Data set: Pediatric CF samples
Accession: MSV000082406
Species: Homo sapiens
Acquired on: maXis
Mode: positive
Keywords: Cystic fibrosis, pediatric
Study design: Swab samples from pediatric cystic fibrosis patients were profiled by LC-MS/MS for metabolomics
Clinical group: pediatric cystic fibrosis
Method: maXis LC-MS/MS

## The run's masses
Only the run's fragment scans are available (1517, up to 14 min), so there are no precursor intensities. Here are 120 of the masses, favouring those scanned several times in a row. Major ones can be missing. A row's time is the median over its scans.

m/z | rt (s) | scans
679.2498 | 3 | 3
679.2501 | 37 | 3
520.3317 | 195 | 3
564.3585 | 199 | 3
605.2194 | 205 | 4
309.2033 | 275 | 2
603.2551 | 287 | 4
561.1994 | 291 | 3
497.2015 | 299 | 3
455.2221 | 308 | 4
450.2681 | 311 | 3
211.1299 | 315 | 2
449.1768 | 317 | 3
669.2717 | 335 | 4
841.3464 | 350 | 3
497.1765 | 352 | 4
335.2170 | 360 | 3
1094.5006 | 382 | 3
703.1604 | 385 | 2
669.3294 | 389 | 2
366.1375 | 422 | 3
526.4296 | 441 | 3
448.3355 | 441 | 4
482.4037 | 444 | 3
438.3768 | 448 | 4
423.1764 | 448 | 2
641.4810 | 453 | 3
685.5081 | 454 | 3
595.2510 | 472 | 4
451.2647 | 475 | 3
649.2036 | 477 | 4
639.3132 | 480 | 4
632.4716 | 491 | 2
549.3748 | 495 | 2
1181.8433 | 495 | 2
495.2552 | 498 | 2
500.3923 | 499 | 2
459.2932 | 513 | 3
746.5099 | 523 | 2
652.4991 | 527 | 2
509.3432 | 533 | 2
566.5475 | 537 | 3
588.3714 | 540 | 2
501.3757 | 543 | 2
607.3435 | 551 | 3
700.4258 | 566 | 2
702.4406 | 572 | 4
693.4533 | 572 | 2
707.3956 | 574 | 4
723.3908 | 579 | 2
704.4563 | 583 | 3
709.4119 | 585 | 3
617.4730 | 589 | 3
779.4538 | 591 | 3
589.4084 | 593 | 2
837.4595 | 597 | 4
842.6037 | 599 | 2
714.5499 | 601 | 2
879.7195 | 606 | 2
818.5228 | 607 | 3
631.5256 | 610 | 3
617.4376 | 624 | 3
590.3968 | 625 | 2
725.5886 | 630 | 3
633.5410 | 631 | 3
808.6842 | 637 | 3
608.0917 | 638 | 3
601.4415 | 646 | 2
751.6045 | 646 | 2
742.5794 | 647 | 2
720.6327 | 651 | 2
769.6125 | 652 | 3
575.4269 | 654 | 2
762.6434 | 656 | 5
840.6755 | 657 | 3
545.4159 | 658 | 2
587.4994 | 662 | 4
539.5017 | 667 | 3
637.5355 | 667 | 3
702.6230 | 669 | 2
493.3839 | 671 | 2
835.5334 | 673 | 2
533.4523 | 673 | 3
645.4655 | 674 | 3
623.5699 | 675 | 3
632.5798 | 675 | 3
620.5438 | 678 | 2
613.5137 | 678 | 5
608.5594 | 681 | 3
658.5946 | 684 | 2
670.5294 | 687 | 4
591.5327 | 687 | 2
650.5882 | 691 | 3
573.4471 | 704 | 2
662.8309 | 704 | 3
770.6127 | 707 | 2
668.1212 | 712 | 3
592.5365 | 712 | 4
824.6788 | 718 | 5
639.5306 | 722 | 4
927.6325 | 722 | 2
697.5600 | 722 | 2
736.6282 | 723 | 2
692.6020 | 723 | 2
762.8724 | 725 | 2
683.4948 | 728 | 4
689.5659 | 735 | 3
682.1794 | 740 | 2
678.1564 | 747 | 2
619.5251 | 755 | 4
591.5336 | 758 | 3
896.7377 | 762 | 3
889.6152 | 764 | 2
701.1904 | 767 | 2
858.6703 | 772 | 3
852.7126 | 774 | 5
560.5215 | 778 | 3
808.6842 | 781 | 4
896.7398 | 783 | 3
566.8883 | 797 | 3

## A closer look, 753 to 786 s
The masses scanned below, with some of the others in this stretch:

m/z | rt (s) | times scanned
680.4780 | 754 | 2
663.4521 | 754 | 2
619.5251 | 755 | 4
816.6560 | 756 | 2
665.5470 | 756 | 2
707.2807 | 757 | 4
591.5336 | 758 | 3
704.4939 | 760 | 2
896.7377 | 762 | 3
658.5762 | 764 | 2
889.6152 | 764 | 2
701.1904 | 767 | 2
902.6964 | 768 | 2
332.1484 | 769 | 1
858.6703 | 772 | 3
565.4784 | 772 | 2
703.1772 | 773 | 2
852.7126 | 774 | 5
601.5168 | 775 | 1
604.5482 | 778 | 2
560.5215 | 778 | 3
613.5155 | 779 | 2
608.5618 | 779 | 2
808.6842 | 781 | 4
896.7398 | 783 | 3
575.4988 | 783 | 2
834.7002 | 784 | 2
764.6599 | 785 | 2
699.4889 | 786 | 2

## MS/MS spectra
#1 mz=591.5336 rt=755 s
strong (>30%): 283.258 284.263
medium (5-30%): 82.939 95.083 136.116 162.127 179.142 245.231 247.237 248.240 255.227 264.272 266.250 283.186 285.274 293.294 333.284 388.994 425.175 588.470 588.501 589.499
Ion formula probably C38H71O4+. Some main peaks are unassigned, so the spectrum may be mixed.

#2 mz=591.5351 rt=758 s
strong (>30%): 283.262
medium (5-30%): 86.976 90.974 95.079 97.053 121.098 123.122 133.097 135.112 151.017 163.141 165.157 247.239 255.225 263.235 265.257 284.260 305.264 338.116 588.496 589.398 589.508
The ion is C38H71O4+. A better scan would help confirm this. Some main peaks are unassigned, so the spectrum may be mixed.

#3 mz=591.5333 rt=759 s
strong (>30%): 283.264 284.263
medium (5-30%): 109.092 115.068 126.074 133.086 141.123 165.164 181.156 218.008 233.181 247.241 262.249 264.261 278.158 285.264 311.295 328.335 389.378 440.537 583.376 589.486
The ion is C38H71O4+. Some main peaks are unassigned, so the spectrum may be mixed.

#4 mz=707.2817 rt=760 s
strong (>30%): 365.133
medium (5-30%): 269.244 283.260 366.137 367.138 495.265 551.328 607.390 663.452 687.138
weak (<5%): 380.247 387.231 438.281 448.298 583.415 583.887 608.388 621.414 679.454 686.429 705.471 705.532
Ion formula probably C40H44NaO10+.

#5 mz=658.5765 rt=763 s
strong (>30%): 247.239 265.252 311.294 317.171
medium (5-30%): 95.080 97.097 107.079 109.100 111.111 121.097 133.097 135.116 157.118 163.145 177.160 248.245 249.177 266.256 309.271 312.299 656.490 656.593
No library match. No confident formula. By mass alone: 135.116 C10H15+, 133.097 C5H13N2O2+, 121.097 C4H13N2O2+, 109.100 C8H13+.

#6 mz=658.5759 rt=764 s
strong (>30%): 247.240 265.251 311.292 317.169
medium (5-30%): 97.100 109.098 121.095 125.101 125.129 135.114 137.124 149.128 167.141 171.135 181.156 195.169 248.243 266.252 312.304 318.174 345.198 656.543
Ion formula probably C42H76NO4+.

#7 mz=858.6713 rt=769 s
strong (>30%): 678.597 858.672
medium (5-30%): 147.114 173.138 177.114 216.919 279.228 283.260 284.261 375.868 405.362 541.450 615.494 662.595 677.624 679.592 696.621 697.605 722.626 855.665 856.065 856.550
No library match. No confident formula. Losses from the precursor: C6H10O5 to 696.621. By mass alone: 173.138 C7H17N4O+.

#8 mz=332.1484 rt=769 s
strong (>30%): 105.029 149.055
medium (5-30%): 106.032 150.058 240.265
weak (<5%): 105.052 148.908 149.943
The ion is C18H22NO5+. A better scan would help confirm this. Some main peaks are unassigned, so the spectrum may be mixed.

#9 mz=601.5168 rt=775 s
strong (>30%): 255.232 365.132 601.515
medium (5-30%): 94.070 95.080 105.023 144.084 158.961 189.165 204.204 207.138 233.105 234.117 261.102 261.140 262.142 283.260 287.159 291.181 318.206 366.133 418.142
Ion formula probably C39H69O4+. Another ion of the same compound would help confirm this.
Peak formulas, by exact mass:
- 601.515 = C39H69O4+ precursor
- 255.232 = C16H31O2+
- 207.138 = C13H19O2+

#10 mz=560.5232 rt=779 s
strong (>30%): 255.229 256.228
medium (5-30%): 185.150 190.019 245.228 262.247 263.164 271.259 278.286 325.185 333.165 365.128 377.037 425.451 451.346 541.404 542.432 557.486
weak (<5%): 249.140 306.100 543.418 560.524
Ion formula probably C33H70NO5+. A better scan would help confirm this. Some main peaks are unassigned, so the spectrum may be mixed.

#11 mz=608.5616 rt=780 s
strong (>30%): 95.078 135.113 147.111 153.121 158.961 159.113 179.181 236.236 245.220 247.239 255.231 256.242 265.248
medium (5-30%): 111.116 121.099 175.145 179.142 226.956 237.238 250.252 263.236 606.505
Ion formula probably C38H74NO4+. Another ion of the same compound would help confirm this. Some main peaks are unassigned, so the spectrum may be mixed.

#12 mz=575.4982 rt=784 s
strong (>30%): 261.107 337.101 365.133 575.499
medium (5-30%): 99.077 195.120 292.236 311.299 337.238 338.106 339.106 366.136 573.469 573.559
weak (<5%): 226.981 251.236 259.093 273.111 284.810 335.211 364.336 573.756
Ion formula probably C35H68NaO4+. Another ion of the same compound would help confirm this. Some main peaks are unassigned, so the spectrum may be mixed.

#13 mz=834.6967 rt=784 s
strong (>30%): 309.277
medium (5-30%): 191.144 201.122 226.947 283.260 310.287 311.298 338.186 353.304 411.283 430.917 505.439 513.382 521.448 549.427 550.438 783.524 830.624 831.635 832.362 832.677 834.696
Ion formula probably C54H92NO5+. Another ion of the same compound would help confirm this.
Peak formulas, by exact mass:
- 834.696 = C54H92NO5+ precursor
- 549.427 = C37H57O3+
- 505.439 = C36H57O+
- 353.304 = C22H41O3+
- 309.277 = C20H37O2+

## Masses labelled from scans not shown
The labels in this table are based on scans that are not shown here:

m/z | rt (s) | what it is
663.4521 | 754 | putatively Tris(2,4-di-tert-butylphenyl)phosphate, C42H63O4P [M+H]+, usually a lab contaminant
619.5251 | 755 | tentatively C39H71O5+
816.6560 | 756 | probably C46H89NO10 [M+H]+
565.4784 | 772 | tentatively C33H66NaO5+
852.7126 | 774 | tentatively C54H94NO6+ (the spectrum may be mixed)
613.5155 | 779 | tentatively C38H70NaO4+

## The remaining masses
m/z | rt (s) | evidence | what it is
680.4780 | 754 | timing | probably [M+NH4]+ of the molecule that gives 663.4521 (putatively Tris(2,4-di-tert-butylphenyl)phosphate), usually a lab contaminant
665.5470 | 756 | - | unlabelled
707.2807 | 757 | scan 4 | tentatively C40H44NaO10+
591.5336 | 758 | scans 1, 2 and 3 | tentatively C38H71O4+ (the spectrum may be mixed)
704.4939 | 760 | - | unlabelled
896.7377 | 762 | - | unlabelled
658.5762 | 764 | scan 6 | tentatively C42H76NO4+
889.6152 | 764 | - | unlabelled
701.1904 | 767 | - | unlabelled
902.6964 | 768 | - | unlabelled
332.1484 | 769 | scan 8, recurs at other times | probably C18H22NO5+ (the spectrum may be mixed) (perhaps background, or a peak's tail)
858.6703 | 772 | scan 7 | unlabelled
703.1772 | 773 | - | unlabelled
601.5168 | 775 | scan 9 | tentatively C39H69O4+
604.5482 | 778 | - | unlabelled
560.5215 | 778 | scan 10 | tentatively C33H70NO5+ (the spectrum may be mixed)
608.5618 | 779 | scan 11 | tentatively C38H74NO4+ (the spectrum may be mixed)
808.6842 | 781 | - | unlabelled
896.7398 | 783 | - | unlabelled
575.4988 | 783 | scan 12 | tentatively C35H68NaO4+ (the spectrum may be mixed)
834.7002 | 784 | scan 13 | tentatively C54H92NO5+
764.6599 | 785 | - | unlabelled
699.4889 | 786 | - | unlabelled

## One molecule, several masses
- At 754 s, 2 masses probably come from one molecule, putatively Tris(2,4-di-tert-butylphenyl)phosphate (C42H63O4P), usually a lab contaminant: 663.4521 [M+H]+ and 680.4780 [M+NH4]+.